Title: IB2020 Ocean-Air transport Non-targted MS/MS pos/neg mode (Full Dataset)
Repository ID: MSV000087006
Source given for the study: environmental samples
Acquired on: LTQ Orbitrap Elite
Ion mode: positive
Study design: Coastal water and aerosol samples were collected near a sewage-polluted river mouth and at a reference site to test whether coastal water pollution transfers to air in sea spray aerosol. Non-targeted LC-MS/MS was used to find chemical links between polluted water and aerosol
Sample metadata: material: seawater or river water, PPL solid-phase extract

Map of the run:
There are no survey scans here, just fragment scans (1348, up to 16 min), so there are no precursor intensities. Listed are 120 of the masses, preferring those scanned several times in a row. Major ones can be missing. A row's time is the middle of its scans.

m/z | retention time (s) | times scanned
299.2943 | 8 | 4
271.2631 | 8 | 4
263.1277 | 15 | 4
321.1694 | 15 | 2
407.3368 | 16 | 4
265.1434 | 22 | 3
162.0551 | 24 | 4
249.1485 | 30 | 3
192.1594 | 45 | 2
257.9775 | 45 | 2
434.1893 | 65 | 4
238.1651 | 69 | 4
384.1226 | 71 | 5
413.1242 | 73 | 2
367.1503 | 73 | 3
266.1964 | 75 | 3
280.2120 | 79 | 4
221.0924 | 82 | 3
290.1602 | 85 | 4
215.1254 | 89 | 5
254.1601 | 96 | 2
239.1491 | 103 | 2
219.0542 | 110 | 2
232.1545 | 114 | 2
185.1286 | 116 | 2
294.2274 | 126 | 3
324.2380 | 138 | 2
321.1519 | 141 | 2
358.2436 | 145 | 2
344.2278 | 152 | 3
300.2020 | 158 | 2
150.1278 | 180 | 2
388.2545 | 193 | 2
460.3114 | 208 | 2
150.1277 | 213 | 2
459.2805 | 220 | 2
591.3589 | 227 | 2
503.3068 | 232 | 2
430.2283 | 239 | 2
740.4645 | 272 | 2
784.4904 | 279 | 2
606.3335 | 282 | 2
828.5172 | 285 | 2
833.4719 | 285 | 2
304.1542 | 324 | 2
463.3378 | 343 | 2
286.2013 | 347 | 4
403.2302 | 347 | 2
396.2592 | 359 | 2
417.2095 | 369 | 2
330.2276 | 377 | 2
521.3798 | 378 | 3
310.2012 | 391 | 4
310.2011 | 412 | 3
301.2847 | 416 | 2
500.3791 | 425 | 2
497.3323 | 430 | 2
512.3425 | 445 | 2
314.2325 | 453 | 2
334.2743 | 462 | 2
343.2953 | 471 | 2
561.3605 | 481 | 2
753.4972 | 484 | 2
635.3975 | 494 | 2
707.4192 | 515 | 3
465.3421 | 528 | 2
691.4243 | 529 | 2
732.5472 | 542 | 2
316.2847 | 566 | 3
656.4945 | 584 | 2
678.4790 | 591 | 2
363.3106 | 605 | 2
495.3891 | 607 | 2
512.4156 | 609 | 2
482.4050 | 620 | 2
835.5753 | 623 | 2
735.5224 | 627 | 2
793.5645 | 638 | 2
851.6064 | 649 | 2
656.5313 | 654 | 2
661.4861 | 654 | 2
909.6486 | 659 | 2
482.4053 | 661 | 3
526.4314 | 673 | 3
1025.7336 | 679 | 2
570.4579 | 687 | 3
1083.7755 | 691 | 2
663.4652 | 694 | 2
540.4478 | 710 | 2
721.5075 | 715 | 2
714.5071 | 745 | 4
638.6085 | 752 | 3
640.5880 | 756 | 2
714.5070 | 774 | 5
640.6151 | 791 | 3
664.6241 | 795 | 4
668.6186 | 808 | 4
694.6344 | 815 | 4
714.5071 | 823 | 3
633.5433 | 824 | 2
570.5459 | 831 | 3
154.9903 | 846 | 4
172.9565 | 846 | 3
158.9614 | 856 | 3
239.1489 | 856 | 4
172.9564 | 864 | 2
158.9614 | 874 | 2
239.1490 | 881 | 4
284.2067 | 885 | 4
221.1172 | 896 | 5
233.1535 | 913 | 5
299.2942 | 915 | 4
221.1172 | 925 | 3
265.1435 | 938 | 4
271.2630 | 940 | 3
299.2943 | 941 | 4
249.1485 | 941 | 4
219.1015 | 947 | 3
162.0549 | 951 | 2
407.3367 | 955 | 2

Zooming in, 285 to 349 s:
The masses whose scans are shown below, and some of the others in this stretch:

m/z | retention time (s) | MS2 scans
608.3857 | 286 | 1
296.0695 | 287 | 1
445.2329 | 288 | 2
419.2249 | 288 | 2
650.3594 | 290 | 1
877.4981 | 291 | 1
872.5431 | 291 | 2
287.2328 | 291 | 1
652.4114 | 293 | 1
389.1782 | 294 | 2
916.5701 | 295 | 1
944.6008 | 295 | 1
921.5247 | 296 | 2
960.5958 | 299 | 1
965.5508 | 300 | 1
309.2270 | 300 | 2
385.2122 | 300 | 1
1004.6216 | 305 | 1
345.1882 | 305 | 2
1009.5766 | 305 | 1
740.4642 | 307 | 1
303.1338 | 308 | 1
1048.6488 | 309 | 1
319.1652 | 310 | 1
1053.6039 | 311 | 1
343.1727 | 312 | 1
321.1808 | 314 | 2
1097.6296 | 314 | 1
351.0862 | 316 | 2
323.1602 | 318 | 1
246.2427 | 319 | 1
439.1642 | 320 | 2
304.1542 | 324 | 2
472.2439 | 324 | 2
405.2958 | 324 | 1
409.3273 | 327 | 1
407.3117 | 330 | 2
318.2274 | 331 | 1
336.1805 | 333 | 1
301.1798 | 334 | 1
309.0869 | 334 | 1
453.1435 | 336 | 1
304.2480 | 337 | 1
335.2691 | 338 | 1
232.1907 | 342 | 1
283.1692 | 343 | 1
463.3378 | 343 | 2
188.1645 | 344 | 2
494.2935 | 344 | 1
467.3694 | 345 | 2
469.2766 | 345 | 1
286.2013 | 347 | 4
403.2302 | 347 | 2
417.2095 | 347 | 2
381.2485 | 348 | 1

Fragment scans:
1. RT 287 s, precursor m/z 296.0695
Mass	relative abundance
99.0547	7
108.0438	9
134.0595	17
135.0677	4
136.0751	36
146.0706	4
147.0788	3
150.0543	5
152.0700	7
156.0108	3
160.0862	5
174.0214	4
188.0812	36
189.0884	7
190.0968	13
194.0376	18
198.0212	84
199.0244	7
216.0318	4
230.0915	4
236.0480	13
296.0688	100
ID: Level 2: Acetyl-sulfamethoxazole | C12H13N3O4S | [M+H]+ | CC(=O)Nc1ccc(S(=O)(=O)Nc2cc(C)on2)cc1. Class: Benzenoids > Benzene and substituted derivatives.
Annotated peaks:
- 296.0688: C12H14N3O4S+ (precursor)
- 236.0480: C10H10N3O2S+
- 230.0915: C12H12N3O2+
- 216.0318: C8H10NO4S+
- 198.0212: C8H8NO3S+ (*S(=O)(=O)c1ccc(NC(C)=O)cc1)
- 194.0376: C8H8N3OS+
- 190.0968: C10H12N3O+
- 188.0812: C10H10N3O+
- 174.0214: C6H8NO3S+
- 160.0862: C9H10N3+
- 156.0108: C6H6NO2S+
- 152.0700: C8H10NO2+
- 150.0543: C8H8NO2+
- 146.0706: C8H8N3+
- 136.0751: C8H10NO+ (*c1ccc(NC(C)=O)cc1)
- 134.0595: C8H8NO+ (*c1ccc(NC(C)=O)cc1)

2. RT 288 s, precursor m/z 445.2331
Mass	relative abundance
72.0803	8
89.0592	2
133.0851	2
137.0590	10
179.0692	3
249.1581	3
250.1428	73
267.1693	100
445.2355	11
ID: [M+H]+ of C24H32N2O6; best candidate, uncertain: JBIR-94, COc1cc(CCC(=O)NCCCCNC(=O)CCc2ccc(O)c(OC)c2)ccc1O. Estimated probability 0.68. Likely class: Phenols.
Annotated peaks:
- 445.2355: C24H33N2O6+ (precursor)
- 267.1693: C14H23N2O3+
- 250.1428: C14H20NO3+
- 137.0590: C8H9O2+
- 72.0803: C4H10N+
Possible structures for C24H32N2O6 [M+H]+ (probability):
- JBIR-94, COc1cc(CCC(=O)NCCCCNC(=O)CCc2ccc(O)c(OC)c2)ccc1O 0.68
- not listed 0.32

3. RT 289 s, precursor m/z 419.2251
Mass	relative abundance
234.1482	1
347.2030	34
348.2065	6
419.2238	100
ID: C18H36NaO9+; most likely C18H36O9 as [M+Na]+. No structure assigned. Estimated probability 0.84. Likely class: Carboxylic acids and derivatives. A better scan would help confirm this.
Annotated peaks:
- 419.2238: C18H36NaO9+ (precursor)
- 347.2030: C15H32NaO7+
Possible structures for C18H36O9 [M+Na]+ (probability):
- CCCOCCOCCOCCOCCOCCOCCOCCC(=O)O 0.05
- O=C(O)CCOCCCOCCCOCCCOCCCOCC(O)CO (in silico) 0.03
- CC(C)OCCOCCOCCOCCOCCOCCOCCC(=O)O 0.03
- not listed 0.89

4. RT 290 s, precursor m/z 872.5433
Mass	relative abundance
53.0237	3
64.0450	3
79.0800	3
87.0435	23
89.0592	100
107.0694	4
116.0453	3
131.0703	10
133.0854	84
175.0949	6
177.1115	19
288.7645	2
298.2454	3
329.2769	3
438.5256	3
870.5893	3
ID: [M+NH4]+ of C38H78O20, probably OCCOCCOCCOCCOCCOCCOCCOCCOCCOCCOCCOCCOCCOCCOCCOCCOCCOCCOCCO. Estimated probability 0.73. Likely class: Organooxygen compounds.
Annotated peaks:
- 177.1115: C8H17O4+ (*CCOCCOCCOCCO)
- 175.0949: C8H15O4+
- 133.0854: C6H13O3+ (*CCOCCOCCO)
- 131.0703: C6H11O3+
- 107.0694: C4H11O3+ (*OCCOCCO)
- 89.0592: C4H9O2+ (*CCOCCO)
- 87.0435: C4H7O2+
Possible structures for C38H78O20 [M+NH4]+ (probability):
- OCCOCCOCCOCCOCCOCCOCCOCCOCCOCCOCCOCCOCCOCCOCCOCCOCCOCCOCCO 0.73
- not listed 0.27

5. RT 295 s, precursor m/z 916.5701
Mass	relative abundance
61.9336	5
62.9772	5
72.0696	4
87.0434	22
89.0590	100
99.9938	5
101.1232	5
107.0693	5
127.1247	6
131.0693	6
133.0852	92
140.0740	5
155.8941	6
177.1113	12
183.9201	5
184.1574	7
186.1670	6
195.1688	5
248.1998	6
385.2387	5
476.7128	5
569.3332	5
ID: [M+NH4]+ of C40H82O21, probably OCCOCCOCCOCCOCCOCCOCCOCCOCCOCCOCCOCCOCCOCCOCCOCCOCCOCCOCCOCCO. Estimated probability 0.74. Likely class: Organooxygen compounds.
Annotated peaks:
- 248.1998: C16H26NO+
- 177.1113: C8H17O4+ (*CCOCCOCCOCCO)
- 133.0852: C6H13O3+ (*CCOCCOCCO)
- 131.0693: C6H11O3+
- 107.0693: C4H11O3+ (*OCCOCCO)
- 89.0590: C4H9O2+ (*CCOCCO)
- 87.0434: C4H7O2+
Possible structures for C40H82O21 [M+NH4]+ (probability):
- OCCOCCOCCOCCOCCOCCOCCOCCOCCOCCOCCOCCOCCOCCOCCOCCOCCOCCOCCOCCO 0.74
- not listed 0.26

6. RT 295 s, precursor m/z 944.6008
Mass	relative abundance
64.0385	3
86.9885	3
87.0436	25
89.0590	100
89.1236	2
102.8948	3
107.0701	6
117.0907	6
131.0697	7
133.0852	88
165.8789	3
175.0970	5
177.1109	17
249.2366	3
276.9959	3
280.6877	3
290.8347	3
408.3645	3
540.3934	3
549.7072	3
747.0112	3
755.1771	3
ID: Tentative composition C42H90NO21+. Estimated probability 0.61.
Annotated peaks:
- 177.1109: C8H17O4+
- 133.0852: C6H13O3+
- 131.0697: C6H11O3+
- 117.0907: C6H13O2+
- 107.0701: C4H11O3+
- 89.0590: C4H9O2+
- 87.0436: C4H7O2+

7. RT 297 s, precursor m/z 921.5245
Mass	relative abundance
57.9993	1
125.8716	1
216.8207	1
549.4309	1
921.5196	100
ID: Appears at about the same time as scan 5, and together they fit one molecule, C40H82O21, as [M+NH4]+ there and [M+Na]+ here. The ion is then C40H82NaO21+.

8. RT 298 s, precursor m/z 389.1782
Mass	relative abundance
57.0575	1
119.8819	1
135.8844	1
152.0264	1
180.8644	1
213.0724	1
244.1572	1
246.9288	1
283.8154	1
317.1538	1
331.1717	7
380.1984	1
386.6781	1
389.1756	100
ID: C16H30NaO9+; most likely C16H30O9 as [M+Na]+. No structure assigned. Estimated probability 0.89. Likely class: Carboxylic acids and derivatives. A better scan would help confirm this.
Annotated peaks:
- 389.1756: C16H30NaO9+ (precursor)
- 331.1717: C14H28NaO7+
- 213.0724: C8H14NaO5+
Possible structures for C16H30O9 [M+Na]+ (probability):
- C=COCCOCCOCCOCCOCCOCCOCC(=O)O 0.12
- not listed 0.88

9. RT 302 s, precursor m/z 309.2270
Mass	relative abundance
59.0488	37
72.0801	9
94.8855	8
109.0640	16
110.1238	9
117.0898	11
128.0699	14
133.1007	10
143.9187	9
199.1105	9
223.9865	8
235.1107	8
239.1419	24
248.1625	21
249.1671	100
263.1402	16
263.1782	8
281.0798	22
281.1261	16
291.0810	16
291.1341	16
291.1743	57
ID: The ion is C15H33O6+. A better scan would help confirm this.

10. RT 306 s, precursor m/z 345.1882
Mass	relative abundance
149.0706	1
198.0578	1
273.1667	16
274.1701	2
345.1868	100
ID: Tentative composition C15H30NaO7+. Estimated probability 0.62.
Annotated peaks:
- 345.1868: C15H30NaO7+ (precursor)
- 273.1667: C12H26NaO5+

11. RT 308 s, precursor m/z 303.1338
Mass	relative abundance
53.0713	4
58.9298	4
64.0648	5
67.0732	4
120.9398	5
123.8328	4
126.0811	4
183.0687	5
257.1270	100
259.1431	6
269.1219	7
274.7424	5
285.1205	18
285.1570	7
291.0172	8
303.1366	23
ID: Tentative composition C16H19N2O4+. Estimated probability 0.72.
Annotated peaks:
- 259.1431: C15H19N2O2+
- 257.1270: C15H17N2O2+

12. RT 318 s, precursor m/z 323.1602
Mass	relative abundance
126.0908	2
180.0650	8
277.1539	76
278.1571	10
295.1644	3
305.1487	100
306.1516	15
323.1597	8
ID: C16H23N2O5+; most likely C16H22N2O5 as [M+H]+. No structure assigned. Estimated probability 0.89.
Annotated peaks:
- 323.1597: C16H23N2O5+ (precursor)
- 305.1487: C16H21N2O4+
- 277.1539: C15H21N2O3+
- 180.0650: C9H10NO3+

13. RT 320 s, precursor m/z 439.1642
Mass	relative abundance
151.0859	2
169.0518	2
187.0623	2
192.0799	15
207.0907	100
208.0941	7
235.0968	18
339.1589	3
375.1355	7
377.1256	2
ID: Tentatively CC(O)CCc1nc(Cl)c(CO)n1Cc1ccc(-c2ccccc2-c2nn[nH]n2)cc1 or a related isomer (C22H23ClN6O2, [M+H]+). Estimated probability 0.52.
Annotated peaks:
- 235.0968: C14H11N4+
- 207.0907: C14H11N2+
- 192.0799: C14H10N+
Possible structures for C22H23ClN6O2 [M+H]+ (probability):
- CC(O)CCc1nc(Cl)c(CO)n1Cc1ccc(-c2ccccc2-c2nn[nH]n2)cc1 0.41
- CCCC(O)c1nc(Cl)c(CO)n1Cc1ccc(-c2ccccc2-c2nn[nH]n2)cc1 0.06
- not listed 0.53

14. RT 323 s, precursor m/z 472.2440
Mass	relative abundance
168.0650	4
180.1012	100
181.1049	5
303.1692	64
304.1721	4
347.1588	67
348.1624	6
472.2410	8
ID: Tentative formulas, best first: C25H34N3O6+ 0.51. The first would be C25H33N3O6 as [M+H]+. Under C25H34N3O6+: peaks explained: 347.1588 C18H23N2O5+, 303.1692 C17H23N2O3+, 180.1012 C10H14NO2+.

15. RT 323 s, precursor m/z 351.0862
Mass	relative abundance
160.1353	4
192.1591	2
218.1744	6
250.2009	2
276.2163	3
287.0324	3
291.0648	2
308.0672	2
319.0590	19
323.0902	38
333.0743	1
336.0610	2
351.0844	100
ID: The ion is C20H15O6+. Estimated probability 0.99.
Annotated peaks:
- 351.0844: C20H15O6+ (precursor)
- 323.0902: C19H15O5+
- 319.0590: C19H11O5+
- 291.0648: C18H11O4+

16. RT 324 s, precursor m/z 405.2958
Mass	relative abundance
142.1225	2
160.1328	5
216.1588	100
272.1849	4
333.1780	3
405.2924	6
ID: Tentative composition C20H41N2O6+. Estimated probability 0.66.
Annotated peaks:
- 405.2924: C20H41N2O6+ (precursor)
- 272.1849: C14H26NO4+
- 216.1588: C11H22NO3+
- 160.1328: C8H18NO2+

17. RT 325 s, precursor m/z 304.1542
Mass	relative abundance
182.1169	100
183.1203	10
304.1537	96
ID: [M+H]+, C17H21NO4, COC(=O)C1C(OC(=O)c2ccccc2)CC2CCC1N2C, Cocaine [level 2]. Belongs to Benzene and substituted derivatives.
Annotated peaks:
- 304.1537: C17H22NO4+ (precursor)
- 182.1169: C10H16NO2+ (*C1CC2CCC(C1C(=O)OC)N2C)

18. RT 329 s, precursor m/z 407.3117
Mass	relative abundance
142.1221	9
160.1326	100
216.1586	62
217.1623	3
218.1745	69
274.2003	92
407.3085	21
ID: Tentative formulas, best first: C20H43N2O6+ 0.80. Under C20H43N2O6+: assigned product ions: 274.2003 C14H28NO4+, 218.1745 C11H24NO3+, 216.1586 C11H22NO3+, 160.1326 C8H18NO2+, 142.1221 C8H16NO+.

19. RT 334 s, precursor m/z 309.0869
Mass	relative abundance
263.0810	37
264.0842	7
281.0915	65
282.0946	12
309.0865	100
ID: [M+H]+ of C17H12N2O4, probably Flazin, O=C(O)c1cc2c([nH]c3ccccc32)c(-c2ccc(CO)o2)n1. Estimated probability 0.76.
Annotated peaks:
- 309.0865: C17H13N2O4+ (precursor)
- 281.0915: C16H13N2O3+
- 263.0810: C16H11N2O2+
Possible structures for C17H12N2O4 [M+H]+ (probability):
- Flazin, O=C(O)c1cc2c([nH]c3ccccc32)c(-c2ccc(CO)o2)n1 0.76
- not listed 0.24

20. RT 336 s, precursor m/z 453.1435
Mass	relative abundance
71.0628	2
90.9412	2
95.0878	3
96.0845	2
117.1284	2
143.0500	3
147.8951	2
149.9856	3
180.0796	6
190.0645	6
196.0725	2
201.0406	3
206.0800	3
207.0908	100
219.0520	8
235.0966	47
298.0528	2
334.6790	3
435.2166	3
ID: The ion is C22H22ClN6O3+. Estimated probability 0.93.
Annotated peaks:
- 235.0966: C14H11N4+
- 219.0520: C8H12ClN2O3+
- 207.0908: C14H11N2+
- 190.0645: C14H8N+
- 180.0796: C13H10N+

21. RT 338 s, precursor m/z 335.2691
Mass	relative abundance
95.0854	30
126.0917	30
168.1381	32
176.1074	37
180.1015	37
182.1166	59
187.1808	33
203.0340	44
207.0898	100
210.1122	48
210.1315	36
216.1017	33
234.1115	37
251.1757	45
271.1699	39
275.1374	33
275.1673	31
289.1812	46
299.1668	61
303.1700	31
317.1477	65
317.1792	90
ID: By mass alone: 168.1381 C10H18NO+, 95.0854 C7H11+.

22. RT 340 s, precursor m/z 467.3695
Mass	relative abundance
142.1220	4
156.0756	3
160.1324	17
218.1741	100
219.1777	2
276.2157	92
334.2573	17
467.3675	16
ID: Tentative composition C23H51N2O7+. Estimated probability 0.66.
Annotated peaks:
- 467.3675: C23H51N2O7+ (precursor)
- 334.2573: C17H36NO5+
- 276.2157: C14H30NO4+
- 218.1741: C11H24NO3+
- 160.1324: C8H18NO2+
- 142.1220: C8H16NO+

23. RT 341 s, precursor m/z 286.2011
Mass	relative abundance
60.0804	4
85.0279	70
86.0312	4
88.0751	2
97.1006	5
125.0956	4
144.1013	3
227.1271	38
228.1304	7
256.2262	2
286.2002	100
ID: The ion is C15H28NO4+. Estimated probability 1.00. Likely class: Fatty Acyls.
Annotated peaks:
- 286.2002: C15H28NO4+ (precursor)
- 227.1271: C12H19O4+
- 144.1013: C7H14NO2+
- 125.0956: C8H13O+
- 97.1006: C7H13+
- 85.0279: C4H5O2+
- 60.0804: C3H10N+

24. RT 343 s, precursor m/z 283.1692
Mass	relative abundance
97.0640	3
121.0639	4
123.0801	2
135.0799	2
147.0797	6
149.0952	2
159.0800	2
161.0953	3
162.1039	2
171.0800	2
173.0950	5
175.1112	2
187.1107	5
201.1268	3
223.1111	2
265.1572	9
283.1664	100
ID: The ion is C19H23O2+. Estimated probability 1.00. Likely class: Steroids and steroid derivatives.
Annotated peaks:
- 283.1664: C19H23O2+ (precursor)
- 265.1572: C19H21O+
- 223.1111: C16H15O+
- 201.1268: C14H17O+
- 187.1107: C13H15O+
- 175.1112: C12H15O+
- 173.0950: C12H13O+
- 171.0800: C12H11O+
- 162.1039: C11H14O+•
- 161.0953: C11H13O+
- 159.0800: C11H11O+
- 149.0952: C10H13O+
- 147.0797: C10H11O+
- 135.0799: C9H11O+
- 123.0801: C8H11O+
- 121.0639: C8H9O+
- 97.0640: C6H9O+

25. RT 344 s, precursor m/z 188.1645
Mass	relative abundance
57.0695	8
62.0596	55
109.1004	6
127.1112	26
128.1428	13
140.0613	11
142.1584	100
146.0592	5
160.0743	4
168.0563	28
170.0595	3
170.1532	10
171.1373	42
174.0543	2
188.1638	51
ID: [M+H]+ of C10H21NO2; best candidate, uncertain: NAE 8:0, CCCCCCCC(=O)NCCO. Estimated probability 0.50.
Annotated peaks:
- 188.1638: C10H22NO2+ (precursor)
- 171.1373: C10H19O2+
- 170.1532: C10H20NO+
- 142.1584: C9H20N+
- 128.1428: C8H18N+
- 127.1112: C8H15O+
- 109.1004: C8H13+
- 62.0596: C2H8NO+
- 57.0695: C4H9+
Possible structures for C10H21NO2 [M+H]+ (probability):
- NAE 8:0, CCCCCCCC(=O)NCCO 0.50
- 2-aminoethyl octanoate, CCCCCCCC(=O)OCCN (in silico) 0.03
- not listed 0.47

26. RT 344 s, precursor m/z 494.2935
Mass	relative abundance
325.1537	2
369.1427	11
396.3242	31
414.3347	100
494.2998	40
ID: Tentative composition C27H44NO5S+. Estimated probability 0.73.
Annotated peaks:
- 414.3347: C27H44NO2+
- 396.3242: C27H42NO+

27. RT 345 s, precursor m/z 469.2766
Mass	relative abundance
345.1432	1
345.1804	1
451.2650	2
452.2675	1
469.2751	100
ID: [M+H]+ of C21H36N6O6, probably O=C(O)CCCCCNc1nc(NCCCCCC(=O)O)nc(NCCCCCC(=O)O)n1. Estimated probability 0.83.
Annotated peaks:
- 469.2751: C21H37N6O6+ (precursor)
- 451.2650: C21H35N6O5+
- 345.1804: C19H25N2O4+

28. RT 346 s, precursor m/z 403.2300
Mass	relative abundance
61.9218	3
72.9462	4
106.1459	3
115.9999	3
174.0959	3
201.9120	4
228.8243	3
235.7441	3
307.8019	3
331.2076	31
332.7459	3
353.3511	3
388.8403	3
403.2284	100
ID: Tentative composition C18H36NaO8+. Estimated probability 0.76.
Annotated peaks:
- 403.2284: C18H36NaO8+ (precursor)
- 331.2076: C15H32NaO6+

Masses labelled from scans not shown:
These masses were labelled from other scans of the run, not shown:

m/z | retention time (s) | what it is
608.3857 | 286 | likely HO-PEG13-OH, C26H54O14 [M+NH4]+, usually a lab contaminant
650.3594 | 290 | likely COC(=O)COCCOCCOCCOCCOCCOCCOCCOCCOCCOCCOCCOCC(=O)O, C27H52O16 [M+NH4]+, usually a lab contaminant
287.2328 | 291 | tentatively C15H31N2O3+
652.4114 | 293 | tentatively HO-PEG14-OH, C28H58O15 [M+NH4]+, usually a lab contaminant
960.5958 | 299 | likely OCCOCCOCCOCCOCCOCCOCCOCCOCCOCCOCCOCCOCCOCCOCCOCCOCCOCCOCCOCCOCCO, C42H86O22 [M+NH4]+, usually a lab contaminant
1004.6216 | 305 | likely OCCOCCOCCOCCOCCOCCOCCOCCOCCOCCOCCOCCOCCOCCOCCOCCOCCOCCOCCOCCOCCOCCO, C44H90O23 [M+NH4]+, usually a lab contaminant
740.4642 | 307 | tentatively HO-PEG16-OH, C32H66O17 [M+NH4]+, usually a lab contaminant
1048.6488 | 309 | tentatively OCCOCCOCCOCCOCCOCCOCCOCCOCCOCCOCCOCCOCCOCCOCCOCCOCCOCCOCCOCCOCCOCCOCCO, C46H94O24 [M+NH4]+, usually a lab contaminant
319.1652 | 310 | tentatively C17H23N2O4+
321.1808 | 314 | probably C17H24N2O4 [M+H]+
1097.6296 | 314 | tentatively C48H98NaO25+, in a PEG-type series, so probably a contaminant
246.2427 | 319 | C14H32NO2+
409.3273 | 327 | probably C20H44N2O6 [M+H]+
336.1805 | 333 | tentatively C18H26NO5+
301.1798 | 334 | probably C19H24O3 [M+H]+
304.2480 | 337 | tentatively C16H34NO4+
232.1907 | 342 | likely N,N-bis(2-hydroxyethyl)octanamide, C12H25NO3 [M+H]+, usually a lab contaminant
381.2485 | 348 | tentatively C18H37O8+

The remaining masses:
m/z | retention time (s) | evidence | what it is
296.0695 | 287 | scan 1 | putatively Acetyl-sulfamethoxazole, C12H13N3O4S [M+H]+
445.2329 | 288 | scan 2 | tentatively JBIR-94, C24H32N2O6 [M+H]+
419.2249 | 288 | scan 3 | probably C18H36O9 [M+Na]+
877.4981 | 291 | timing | probably [M+Na]+ of the molecule that gives 872.5431 (C38H78O20), usually a lab contaminant
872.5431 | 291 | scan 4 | likely OCCOCCOCCOCCOCCOCCOCCOCCOCCOCCOCCOCCOCCOCCOCCOCCOCCOCCOCCO, C38H78O20 [M+NH4]+, usually a lab contaminant
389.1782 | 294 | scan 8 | probably C16H30O9 [M+Na]+
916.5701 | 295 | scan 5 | likely OCCOCCOCCOCCOCCOCCOCCOCCOCCOCCOCCOCCOCCOCCOCCOCCOCCOCCOCCOCCO, C40H82O21 [M+NH4]+, usually a lab contaminant
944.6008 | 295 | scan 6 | tentatively C42H90NO21+
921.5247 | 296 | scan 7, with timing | probably [M+Na]+ of the molecule that gives 916.5701 (C40H82O21), usually a lab contaminant
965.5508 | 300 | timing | probably [M+Na]+ of the molecule that gives 960.5958 (C42H86O22), usually a lab contaminant
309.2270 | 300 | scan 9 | probably C15H33O6+
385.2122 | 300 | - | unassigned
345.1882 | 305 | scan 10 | tentatively C15H30NaO7+
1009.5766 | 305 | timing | probably [M+Na]+ of the molecule that gives 1004.6216 (C44H90O23), usually a lab contaminant
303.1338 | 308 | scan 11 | tentatively C16H19N2O4+
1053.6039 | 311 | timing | probably [M+Na]+ of the molecule that gives 1048.6488 (C46H94O24), usually a lab contaminant
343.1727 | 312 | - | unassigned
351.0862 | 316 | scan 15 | C20H15O6+
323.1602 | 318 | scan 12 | probably C16H22N2O5 [M+H]+
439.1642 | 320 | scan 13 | tentatively CC(O)CCc1nc(Cl)c(CO)n1Cc1ccc(-c2ccccc2-c2nn[nH]n2)cc1 or an isomer, C22H23ClN6O2 [M+H]+
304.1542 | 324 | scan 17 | putatively Cocaine, C17H21NO4 [M+H]+
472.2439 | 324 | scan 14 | unassigned
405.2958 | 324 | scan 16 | tentatively C20H41N2O6+
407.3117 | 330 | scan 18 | unassigned
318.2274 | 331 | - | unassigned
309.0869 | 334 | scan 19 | likely Flazin, C17H12N2O4 [M+H]+
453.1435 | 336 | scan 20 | C22H22ClN6O3+
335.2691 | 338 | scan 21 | unassigned
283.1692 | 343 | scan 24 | C19H23O2+
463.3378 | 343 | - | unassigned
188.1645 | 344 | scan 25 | tentatively NAE 8:0, C10H21NO2 [M+H]+
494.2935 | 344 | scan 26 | tentatively C27H44NO5S+
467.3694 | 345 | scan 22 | tentatively C23H51N2O7+
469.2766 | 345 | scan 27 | likely O=C(O)CCCCCNc1nc(NCCCCCC(=O)O)nc(NCCCCCC(=O)O)n1, C21H36N6O6 [M+H]+, usually a lab contaminant
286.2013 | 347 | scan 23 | C15H28NO4+
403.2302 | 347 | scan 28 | tentatively C18H36NaO8+
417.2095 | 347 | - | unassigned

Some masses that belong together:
- At 291 s, 2 masses probably come from one molecule, likely OCCOCCOCCOCCOCCOCCOCCOCCOCCOCCOCCOCCOCCOCCOCCOCCOCCOCCOCCO (C38H78O20), usually a lab contaminant: 872.5431 [M+NH4]+ and 877.4981 [M+Na]+.
- At 295 s, 2 masses probably come from one molecule, likely OCCOCCOCCOCCOCCOCCOCCOCCOCCOCCOCCOCCOCCOCCOCCOCCOCCOCCOCCOCCO (C40H82O21), usually a lab contaminant: 916.5701 [M+NH4]+ and 921.5247 [M+Na]+.
- At 299 s, 2 masses probably come from one molecule, likely OCCOCCOCCOCCOCCOCCOCCOCCOCCOCCOCCOCCOCCOCCOCCOCCOCCOCCOCCOCCOCCO (C42H86O22), usually a lab contaminant: 960.5958 [M+NH4]+ and 965.5508 [M+Na]+.
- At 305 s, 2 masses probably come from one molecule, likely OCCOCCOCCOCCOCCOCCOCCOCCOCCOCCOCCOCCOCCOCCOCCOCCOCCOCCOCCOCCOCCOCCO (C44H90O23), usually a lab contaminant: 1004.6216 [M+NH4]+ and 1009.5766 [M+Na]+.
- At 309 s, 2 masses probably come from one molecule, tentatively OCCOCCOCCOCCOCCOCCOCCOCCOCCOCCOCCOCCOCCOCCOCCOCCOCCOCCOCCOCCOCCOCCOCCO (C46H94O24), usually a lab contaminant: 1048.6488 [M+NH4]+ and 1053.6039 [M+Na]+.